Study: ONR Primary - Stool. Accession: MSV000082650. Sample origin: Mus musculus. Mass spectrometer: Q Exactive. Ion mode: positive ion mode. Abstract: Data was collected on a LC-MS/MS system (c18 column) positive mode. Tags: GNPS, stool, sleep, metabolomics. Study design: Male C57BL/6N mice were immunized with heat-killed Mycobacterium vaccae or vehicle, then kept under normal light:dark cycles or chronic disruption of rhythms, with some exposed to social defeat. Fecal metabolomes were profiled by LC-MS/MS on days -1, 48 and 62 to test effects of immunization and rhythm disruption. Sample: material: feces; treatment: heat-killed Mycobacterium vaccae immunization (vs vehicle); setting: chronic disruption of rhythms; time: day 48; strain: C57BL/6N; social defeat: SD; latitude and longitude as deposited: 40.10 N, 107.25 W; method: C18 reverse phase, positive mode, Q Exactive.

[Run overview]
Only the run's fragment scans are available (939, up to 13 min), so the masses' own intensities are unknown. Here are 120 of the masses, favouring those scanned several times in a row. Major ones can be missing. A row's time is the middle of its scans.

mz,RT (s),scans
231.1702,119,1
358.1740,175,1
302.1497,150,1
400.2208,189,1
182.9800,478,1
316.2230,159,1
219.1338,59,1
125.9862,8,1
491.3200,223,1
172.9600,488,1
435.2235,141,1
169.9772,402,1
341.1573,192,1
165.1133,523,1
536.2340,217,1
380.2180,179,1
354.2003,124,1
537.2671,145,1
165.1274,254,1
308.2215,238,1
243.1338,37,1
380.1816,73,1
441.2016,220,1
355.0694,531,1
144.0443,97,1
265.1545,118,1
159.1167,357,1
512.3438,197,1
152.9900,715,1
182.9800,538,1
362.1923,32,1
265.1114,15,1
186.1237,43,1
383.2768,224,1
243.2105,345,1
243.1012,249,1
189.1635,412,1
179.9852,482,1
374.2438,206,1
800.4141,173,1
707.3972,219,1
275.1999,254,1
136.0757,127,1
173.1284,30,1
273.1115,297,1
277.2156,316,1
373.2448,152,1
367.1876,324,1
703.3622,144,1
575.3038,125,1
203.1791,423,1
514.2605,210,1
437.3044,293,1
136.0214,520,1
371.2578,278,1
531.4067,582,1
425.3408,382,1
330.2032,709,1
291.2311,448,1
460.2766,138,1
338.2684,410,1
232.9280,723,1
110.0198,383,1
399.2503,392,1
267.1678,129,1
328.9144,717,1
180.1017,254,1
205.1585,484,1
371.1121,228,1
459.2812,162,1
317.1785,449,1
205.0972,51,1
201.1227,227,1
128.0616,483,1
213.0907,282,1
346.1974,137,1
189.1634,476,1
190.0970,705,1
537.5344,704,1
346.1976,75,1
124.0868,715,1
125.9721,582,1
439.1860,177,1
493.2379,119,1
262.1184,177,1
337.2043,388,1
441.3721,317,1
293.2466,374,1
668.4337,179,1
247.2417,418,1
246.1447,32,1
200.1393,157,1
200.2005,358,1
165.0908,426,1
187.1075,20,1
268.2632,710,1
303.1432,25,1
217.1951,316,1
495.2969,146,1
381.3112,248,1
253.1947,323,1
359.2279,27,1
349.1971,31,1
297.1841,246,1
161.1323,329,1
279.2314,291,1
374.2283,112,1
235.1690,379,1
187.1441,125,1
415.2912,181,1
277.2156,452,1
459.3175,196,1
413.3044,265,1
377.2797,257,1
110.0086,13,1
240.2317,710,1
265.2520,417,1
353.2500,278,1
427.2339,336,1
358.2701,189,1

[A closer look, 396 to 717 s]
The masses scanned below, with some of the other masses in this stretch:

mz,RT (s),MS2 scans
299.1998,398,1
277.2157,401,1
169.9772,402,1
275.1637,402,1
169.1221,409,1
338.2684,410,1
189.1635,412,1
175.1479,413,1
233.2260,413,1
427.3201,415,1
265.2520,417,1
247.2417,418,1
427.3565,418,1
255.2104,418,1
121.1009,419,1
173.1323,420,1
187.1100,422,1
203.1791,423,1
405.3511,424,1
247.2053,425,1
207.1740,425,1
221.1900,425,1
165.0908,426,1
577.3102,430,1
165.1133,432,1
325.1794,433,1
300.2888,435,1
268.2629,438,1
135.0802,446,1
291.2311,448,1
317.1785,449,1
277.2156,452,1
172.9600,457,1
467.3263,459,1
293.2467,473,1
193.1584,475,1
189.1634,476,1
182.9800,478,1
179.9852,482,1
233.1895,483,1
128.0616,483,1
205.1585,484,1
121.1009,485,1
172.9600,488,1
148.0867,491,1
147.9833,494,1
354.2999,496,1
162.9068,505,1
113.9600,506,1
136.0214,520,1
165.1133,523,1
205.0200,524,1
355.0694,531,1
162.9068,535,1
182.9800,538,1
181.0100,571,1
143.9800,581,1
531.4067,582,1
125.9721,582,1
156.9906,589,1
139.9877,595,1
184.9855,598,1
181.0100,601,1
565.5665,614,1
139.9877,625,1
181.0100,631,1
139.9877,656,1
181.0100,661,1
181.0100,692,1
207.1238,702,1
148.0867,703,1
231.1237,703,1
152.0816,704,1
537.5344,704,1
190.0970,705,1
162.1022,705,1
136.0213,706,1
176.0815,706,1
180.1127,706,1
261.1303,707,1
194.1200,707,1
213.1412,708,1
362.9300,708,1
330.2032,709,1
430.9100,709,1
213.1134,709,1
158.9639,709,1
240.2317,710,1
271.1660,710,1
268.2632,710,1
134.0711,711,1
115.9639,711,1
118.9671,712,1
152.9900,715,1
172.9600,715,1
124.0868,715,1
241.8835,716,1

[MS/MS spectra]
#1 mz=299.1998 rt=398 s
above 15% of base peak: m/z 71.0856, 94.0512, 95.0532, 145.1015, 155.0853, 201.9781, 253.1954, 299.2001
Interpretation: Best ion formula, uncertain: C20H27O2+. Confidence 0.89.
Peak formulas, by exact mass:
71.0856 C5H11+
145.1015 C11H13+
155.0853 C12H11+
253.1954 C19H25+ (CH2O2 lost)
299.2001 precursor
Chance of each structure for C20H26O2 [M+H]+:
CC12CCC3C4C=CC(CO)=CC4=CCC3C1CCC2C=O: 0.11
not listed: 0.89

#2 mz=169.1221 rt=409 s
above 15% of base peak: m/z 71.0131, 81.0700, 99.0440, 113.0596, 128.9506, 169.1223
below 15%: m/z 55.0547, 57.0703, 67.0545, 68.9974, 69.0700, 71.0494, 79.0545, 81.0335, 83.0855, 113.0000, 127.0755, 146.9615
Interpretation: C10H17O2+; most likely C10H16O2 as [M+H]+. No structure assigned. Confidence 0.95.
Peak formulas, by exact mass:
55.0547 C4H7+
57.0703 C4H9+
67.0545 C5H7+
68.9974 C3HO2+
69.0700 C5H9+
71.0131 C3H3O2+ (C7H14 lost)
71.0494 C4H7O+ (C6H10O lost)
79.0545 C6H7+ (C4H10O2 lost)
81.0335 C5H5O+ (C5H12O lost)
81.0700 C6H9+ (C4H8O2 lost)
83.0855 C6H11+ (C4H6O2 lost)
99.0440 C5H7O2+ (C5H10 lost)
113.0596 C6H9O2+ (C4H8 lost)
127.0755 C7H11O2+ (C3H6 lost)
169.1223 precursor

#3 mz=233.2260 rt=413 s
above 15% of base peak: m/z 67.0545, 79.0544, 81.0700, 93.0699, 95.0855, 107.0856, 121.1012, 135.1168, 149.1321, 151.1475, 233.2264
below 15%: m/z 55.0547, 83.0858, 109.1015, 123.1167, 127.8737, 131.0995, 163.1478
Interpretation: Ion formula C17H29+; adduct and structure open. Confidence 1.00.
Peak formulas, by exact mass:
55.0547 C4H7+
67.0545 C5H7+
79.0544 C6H7+
81.0700 C6H9+
83.0858 C6H11+
93.0699 C7H9+
95.0855 C7H11+
107.0856 C8H11+
109.1015 C8H13+
121.1012 C9H13+
123.1167 C9H15+
135.1168 C10H15+ (C7H14 lost)
149.1321 C11H17+ (C6H12 lost)
151.1475 C11H19+ (C6H10 lost)
163.1478 C12H19+ (C5H10 lost)
233.2264 precursor

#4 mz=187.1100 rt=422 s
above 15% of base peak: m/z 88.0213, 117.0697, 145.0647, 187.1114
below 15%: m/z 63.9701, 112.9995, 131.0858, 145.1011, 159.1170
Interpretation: C13H15O+; most likely C13H14O as [M+H]+. No structure assigned. Confidence 0.83.
Peak formulas, by exact mass:
117.0697 C9H9+ (C4H6O lost)
131.0858 C10H11+ (C3H4O lost)
145.0647 C10H9O+ (C3H6 lost)
145.1011 C11H13+ (C2H2O lost)
159.1170 C12H15+ (CO lost)
187.1114 precursor

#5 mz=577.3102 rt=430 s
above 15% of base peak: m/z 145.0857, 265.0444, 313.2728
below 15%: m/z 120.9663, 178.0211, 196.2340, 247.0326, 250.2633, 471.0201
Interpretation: Best ion formula, uncertain: C26H51NaO10P+.
Peak formulas, by exact mass:
145.0857 C7H13O3+
265.0444 C7H15NaO7P+
313.2728 C19H37O3+

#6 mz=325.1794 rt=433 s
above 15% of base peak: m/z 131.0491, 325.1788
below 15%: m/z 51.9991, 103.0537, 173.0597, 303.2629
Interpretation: Best ion formula, uncertain: C21H25O3+. Confidence 0.83.
Peak formulas, by exact mass:
103.0537 C8H7+
131.0491 C9H7O+
173.0597 C11H9O2+
325.1788 precursor
Chance of each structure for C21H24O3 [M+H]+:
2-(4-tert-butylphenoxy)ethyl 3-phenylprop-2-enoate, CC(C)(C)c1ccc(OCCOC(=O)C=Cc2ccccc2)cc1: 0.12
1-[4-(6-hydroxyhexoxy)phenyl]-3-phenylprop-2-en-1-one, O=C(C=Cc1ccccc1)c1ccc(OCCCCCCO)cc1: 0.06
CCCCOC1C=C(C=CC(=O)C=Cc2cccc(O)c2)C=CC1: 0.05
not listed: 0.77

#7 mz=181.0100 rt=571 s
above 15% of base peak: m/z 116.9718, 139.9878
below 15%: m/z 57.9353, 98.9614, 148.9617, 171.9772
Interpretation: Likely inorganic or metal-containing ion. Confidence 0.80.

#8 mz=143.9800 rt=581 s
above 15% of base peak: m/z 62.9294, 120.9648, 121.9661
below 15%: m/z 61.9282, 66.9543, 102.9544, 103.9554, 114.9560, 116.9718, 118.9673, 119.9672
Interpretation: Likely inorganic or metal-containing ion. Confidence 0.80.

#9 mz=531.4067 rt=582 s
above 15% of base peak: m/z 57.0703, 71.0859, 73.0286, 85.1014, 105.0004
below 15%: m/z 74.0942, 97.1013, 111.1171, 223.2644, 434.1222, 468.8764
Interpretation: Likely CCCCCCCCCCCCOC(=O)CCSCCC(=O)OCCCCCCC(O)CCCCC or a close isomer (C30H58O5S, [M+H]+). Confidence 0.85. Class: Carboxylic acids and derivatives.
Peak formulas, by exact mass:
57.0703 C4H9+
71.0859 C5H11+
73.0286 C3H5O2+
85.1014 C6H13+
97.1013 C7H13+
105.0004 C3H5O2S+
111.1171 C8H15+

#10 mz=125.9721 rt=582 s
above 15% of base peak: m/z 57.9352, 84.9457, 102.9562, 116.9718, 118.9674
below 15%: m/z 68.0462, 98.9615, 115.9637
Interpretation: Likely inorganic or metal-containing ion. Confidence 0.80.

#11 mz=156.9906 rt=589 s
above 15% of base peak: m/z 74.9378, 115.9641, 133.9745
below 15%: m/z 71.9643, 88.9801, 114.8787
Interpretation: Likely inorganic or metal-containing ion. Confidence 0.80.

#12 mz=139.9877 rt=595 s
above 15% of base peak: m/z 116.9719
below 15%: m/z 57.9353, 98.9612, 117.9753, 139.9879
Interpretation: Likely inorganic or metal-containing ion. Confidence 0.80.

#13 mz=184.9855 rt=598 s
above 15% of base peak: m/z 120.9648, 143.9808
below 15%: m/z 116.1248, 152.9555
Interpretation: Likely inorganic or metal-containing ion. Confidence 0.65.

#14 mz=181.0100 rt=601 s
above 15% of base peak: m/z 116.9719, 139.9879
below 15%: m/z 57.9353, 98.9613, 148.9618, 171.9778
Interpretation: Likely inorganic or metal-containing ion. Confidence 0.80.

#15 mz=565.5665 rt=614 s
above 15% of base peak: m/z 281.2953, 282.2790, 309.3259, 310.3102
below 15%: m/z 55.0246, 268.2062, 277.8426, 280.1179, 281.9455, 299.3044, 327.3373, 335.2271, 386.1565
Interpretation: Likely N-[2-(hexadecanoylamino)ethyl]octadecanamide, CCCCCCCCCCCCCCCCCC(=O)NCCNC(=O)CCCCCCCCCCCCCCC or a close isomer (C36H72N2O2, [M+H]+). Confidence 0.73. Class: Fatty Acyls.
Peak formulas, by exact mass:
281.2953 C18H37N2+
282.2790 C18H36NO+
309.3259 C20H41N2+
310.3102 C20H40NO+
327.3373 C20H43N2O+

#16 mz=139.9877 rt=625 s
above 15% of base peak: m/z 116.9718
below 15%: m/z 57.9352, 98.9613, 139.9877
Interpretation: Likely inorganic or metal-containing ion. Confidence 0.80.

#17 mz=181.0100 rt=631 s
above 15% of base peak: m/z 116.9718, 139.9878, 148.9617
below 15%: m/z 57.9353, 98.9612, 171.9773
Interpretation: Likely inorganic or metal-containing ion. Confidence 0.80.

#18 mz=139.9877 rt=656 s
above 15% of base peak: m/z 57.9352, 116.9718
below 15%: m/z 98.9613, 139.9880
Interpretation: Likely inorganic or metal-containing ion. Confidence 0.80.

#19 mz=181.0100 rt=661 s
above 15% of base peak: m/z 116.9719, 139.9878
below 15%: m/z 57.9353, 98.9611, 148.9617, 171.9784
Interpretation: Likely inorganic or metal-containing ion. Confidence 0.80.

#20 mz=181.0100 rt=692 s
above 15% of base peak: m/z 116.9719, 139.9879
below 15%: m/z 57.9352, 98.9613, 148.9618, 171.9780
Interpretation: Likely inorganic or metal-containing ion. Confidence 0.80.

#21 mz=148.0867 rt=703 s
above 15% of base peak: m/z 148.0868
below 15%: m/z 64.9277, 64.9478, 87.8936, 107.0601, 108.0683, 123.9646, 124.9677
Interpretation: Best ion formula, uncertain: C8H10N3+. May be an in-source fragment.

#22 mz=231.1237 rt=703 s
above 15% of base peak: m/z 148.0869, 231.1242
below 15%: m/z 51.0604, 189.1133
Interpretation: C12H15N4O+; most likely C12H14N4O as [M+H]+. No structure assigned. Confidence 0.89.
Peak formulas, by exact mass:
148.0869 C8H10N3+ (C4H5NO lost)
189.1133 C10H13N4+ (C2H2O lost)
231.1242 precursor
Chance of each structure for C12H14N4O [M+H]+:
4-(2-amino-4-methylbenzimidazol-1-yl)pyrrolidin-2-one, Cc1cccc2c1nc(N)n2C1CNC(=O)C1: 0.10
N-[2-(4-aminophenyl)-5-methylpyrazol-3-yl]acetamide, CC(=O)Nc1cc(C)nn1-c1ccc(N)cc1: 0.03
not listed: 0.87

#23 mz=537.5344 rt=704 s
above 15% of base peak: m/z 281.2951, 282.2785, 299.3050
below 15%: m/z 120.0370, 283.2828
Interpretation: [M+H]+ of C34H68N2O2; a weak lead is N-[2-(hexadecanoylamino)ethyl]hexadecanamide, CCCCCCCCCCCCCCCC(=O)NCCNC(=O)CCCCCCCCCCCCCCC or something close to it. Confidence 0.68. Class: Fatty Acyls.
Peak formulas, by exact mass:
281.2951 C18H37N2+
282.2785 C18H36NO+
299.3050 C18H39N2O+

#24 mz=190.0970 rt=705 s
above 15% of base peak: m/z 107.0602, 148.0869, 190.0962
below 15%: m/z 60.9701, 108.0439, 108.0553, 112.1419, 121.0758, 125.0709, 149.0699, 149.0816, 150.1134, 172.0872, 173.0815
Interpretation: C10H12N3O+; most likely C10H11N3O as [M+H]+. No structure assigned. Confidence 0.77.
Peak formulas, by exact mass:
107.0602 C6H7N2+ (C4H5NO lost)
108.0439 C6H6NO+ (C4H6N2 lost)
108.0553 C5H6N3+ (C5H6O lost)
121.0758 C7H9N2+ (C3H3NO lost)
125.0709 C6H9N2O+ (C4H3N lost)
148.0869 C8H10N3+ (C2H2O lost)
172.0872 C10H10N3+ (H2O lost)
190.0962 precursor
Chance of each structure for C10H11N3O [M+H]+:
Cc1cc(C)n2c(=O)cc(C)nc2n1 (in silico): 0.10
not listed: 0.90

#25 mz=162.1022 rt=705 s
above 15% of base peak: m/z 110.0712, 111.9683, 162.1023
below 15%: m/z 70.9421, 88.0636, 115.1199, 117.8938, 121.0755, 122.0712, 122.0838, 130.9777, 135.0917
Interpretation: Ion formula C9H12N3+; adduct and structure open. This scan alone may not settle the call.

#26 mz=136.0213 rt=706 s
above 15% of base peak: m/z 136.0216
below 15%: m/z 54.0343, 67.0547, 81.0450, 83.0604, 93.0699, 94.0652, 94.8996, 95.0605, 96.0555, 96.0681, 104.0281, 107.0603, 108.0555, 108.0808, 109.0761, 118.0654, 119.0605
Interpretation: Best ion formula, uncertain: C7H6NS+. This scan alone may not settle the call.

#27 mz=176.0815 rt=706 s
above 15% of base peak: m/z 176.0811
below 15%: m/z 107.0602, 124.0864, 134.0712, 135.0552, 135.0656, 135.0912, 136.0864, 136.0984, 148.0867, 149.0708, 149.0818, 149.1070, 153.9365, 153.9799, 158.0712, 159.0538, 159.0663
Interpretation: Best ion formula, uncertain: C9H10N3O+.

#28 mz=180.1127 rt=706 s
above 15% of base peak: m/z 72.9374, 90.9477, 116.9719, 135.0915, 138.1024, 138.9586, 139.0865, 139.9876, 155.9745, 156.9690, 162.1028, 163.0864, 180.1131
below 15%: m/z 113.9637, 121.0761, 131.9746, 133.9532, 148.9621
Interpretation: Best ion formula, uncertain: C9H14N3O+. This scan alone may not settle the call.

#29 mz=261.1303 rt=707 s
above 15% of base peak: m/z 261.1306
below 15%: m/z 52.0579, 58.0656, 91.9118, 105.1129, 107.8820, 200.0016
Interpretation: Small ions: 105.1129 C3H13N4+, 58.0656 C3H8N+.

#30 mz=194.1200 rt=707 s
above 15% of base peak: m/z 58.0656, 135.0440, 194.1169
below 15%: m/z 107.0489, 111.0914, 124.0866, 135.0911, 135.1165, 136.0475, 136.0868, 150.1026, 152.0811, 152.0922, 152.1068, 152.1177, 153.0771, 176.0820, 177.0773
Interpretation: C11H16NO2+; most likely C11H15NO2 as [M+H]+. No structure assigned. Confidence 0.88.
Peak formulas, by exact mass:
58.0656 C3H8N+
107.0489 C7H7O+ (C4H9NO lost)
135.0440 C8H7O2+ (C3H9N lost)
194.1169 precursor

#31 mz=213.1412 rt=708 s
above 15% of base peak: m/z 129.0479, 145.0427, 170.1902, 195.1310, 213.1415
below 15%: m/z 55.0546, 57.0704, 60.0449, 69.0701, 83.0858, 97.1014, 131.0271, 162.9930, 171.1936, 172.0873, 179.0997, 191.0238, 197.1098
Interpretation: Losses from the precursor: H2O to 195.1310. Small ions: 97.1014 C7H13+, 83.0858 C6H11+, 69.0701 C5H9+, 57.0704 C4H9+, 55.0546 C4H7+.

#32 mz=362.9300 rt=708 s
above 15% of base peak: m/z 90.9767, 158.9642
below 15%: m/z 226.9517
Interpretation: Likely salt cluster ion. Confidence 0.97.

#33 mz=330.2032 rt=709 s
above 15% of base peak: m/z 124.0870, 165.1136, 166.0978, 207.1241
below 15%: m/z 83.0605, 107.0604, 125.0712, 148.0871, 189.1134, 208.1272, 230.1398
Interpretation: Small ions: 165.1136 C8H13N4+, 125.0712 C6H9N2O+, 124.0870 C6H10N3+, 83.0605 C4H7N2+. Candidate ion formulas, none certain: C16H24N7O+, score 0.17.

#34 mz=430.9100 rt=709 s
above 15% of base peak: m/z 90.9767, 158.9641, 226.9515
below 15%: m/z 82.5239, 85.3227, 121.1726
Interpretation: Likely salt cluster ion. Confidence 0.80.

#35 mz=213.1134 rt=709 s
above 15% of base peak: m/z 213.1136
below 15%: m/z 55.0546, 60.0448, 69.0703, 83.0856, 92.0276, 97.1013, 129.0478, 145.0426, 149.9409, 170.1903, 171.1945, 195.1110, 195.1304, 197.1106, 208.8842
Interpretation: Ion formula C12H13N4+; adduct and structure open. This ion alone may not settle the call.

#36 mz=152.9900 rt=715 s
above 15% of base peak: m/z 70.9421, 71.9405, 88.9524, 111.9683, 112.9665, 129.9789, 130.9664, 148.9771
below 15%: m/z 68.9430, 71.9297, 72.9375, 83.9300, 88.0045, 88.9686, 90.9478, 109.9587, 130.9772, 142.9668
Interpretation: Likely inorganic or metal-containing ion. Confidence 0.80.

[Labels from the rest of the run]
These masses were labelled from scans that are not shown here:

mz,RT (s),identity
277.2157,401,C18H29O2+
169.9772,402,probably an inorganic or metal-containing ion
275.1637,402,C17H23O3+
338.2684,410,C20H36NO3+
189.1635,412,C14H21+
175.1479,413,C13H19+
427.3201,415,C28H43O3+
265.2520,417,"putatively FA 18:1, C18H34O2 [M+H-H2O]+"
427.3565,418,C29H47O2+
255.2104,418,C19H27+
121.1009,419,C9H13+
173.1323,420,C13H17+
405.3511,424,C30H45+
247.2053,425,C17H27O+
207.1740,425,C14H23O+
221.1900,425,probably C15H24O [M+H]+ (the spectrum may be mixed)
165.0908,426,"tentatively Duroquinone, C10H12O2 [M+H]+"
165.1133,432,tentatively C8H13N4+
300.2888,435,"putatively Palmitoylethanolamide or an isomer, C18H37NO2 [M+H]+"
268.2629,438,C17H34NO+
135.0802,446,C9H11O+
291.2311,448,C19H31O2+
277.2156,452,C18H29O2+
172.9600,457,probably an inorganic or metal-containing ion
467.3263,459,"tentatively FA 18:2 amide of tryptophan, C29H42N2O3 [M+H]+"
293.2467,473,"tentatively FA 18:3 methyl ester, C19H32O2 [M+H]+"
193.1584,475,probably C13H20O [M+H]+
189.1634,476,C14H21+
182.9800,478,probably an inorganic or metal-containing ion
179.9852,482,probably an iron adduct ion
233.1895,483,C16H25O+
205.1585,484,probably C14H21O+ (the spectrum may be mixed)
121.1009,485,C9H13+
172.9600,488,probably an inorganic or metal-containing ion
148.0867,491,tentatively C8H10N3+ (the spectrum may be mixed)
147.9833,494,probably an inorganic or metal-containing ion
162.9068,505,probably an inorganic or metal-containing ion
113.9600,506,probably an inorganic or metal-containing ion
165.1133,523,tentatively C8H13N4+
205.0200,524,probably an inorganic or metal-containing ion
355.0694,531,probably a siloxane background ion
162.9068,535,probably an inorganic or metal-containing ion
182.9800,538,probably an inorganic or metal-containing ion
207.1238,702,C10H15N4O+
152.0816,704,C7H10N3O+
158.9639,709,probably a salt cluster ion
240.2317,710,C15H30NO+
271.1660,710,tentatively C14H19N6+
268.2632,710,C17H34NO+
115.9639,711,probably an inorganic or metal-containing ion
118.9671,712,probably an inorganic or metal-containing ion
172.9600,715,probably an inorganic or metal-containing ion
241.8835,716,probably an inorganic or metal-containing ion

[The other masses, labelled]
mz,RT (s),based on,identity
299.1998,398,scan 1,tentatively C20H27O2+
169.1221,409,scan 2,probably C10H16O2 [M+H]+
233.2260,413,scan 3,C17H29+
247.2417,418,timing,probably [M+H-2H2O]+ of the molecule that gives 265.2520 (putatively FA 18:1)
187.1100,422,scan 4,probably C13H14O [M+H]+
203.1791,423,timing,probably [M+H-H2O]+ of the molecule that gives 221.1900 (C15H24O)
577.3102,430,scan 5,tentatively C26H51NaO10P+
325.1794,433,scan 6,tentatively C21H25O3+
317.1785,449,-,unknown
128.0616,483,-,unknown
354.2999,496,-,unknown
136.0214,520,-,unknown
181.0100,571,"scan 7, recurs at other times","probably an inorganic or metal-containing ion (perhaps background, or a peak's tail)"
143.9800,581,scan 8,probably an inorganic or metal-containing ion
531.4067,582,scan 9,"likely CCCCCCCCCCCCOC(=O)CCSCCC(=O)OCCCCCCC(O)CCCCC or an isomer, C30H58O5S [M+H]+, usually a lab contaminant"
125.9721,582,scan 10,probably an inorganic or metal-containing ion
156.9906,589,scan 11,probably an inorganic or metal-containing ion
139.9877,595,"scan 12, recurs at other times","probably an inorganic or metal-containing ion (perhaps background, or a peak's tail)"
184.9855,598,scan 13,probably an inorganic or metal-containing ion
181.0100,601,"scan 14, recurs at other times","probably an inorganic or metal-containing ion (perhaps background, or a peak's tail)"
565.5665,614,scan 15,"likely N-[2-(hexadecanoylamino)ethyl]octadecanamide or an isomer, C36H72N2O2 [M+H]+, usually a lab contaminant"
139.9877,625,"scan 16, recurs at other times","probably an inorganic or metal-containing ion (perhaps background, or a peak's tail)"
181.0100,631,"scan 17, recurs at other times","probably an inorganic or metal-containing ion (perhaps background, or a peak's tail)"
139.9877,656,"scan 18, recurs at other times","probably an inorganic or metal-containing ion (perhaps background, or a peak's tail)"
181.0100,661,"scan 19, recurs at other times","probably an inorganic or metal-containing ion (perhaps background, or a peak's tail)"
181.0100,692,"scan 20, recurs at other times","probably an inorganic or metal-containing ion (perhaps background, or a peak's tail)"
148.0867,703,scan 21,tentatively C8H10N3+
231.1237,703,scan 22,probably C12H14N4O [M+H]+
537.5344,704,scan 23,"tentatively N-[2-(hexadecanoylamino)ethyl]hexadecanamide or an isomer, C34H68N2O2 [M+H]+, usually a lab contaminant"
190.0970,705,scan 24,probably C10H11N3O [M+H]+
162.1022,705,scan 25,probably C9H12N3+
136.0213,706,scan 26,tentatively C7H6NS+
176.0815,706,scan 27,tentatively C9H10N3O+
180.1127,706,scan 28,tentatively C9H14N3O+
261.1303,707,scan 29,unknown
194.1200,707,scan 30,probably C11H15NO2 [M+H]+
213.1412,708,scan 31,unknown
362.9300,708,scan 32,probably a salt cluster ion
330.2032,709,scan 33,unknown
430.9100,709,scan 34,probably a salt cluster ion
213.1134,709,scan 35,probably C12H13N4+
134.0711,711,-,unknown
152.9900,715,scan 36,probably an inorganic or metal-containing ion
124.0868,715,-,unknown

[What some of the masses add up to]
- At 417 s, 2 masses probably come from one molecule, putatively FA 18:1 (C18H34O2): 265.2520 [M+H-H2O]+ and 247.2417 [M+H-2H2O]+.
- At 425 s, 2 masses probably come from one molecule, C15H24O: 221.1900 [M+H]+ and 203.1791 [M+H-H2O]+.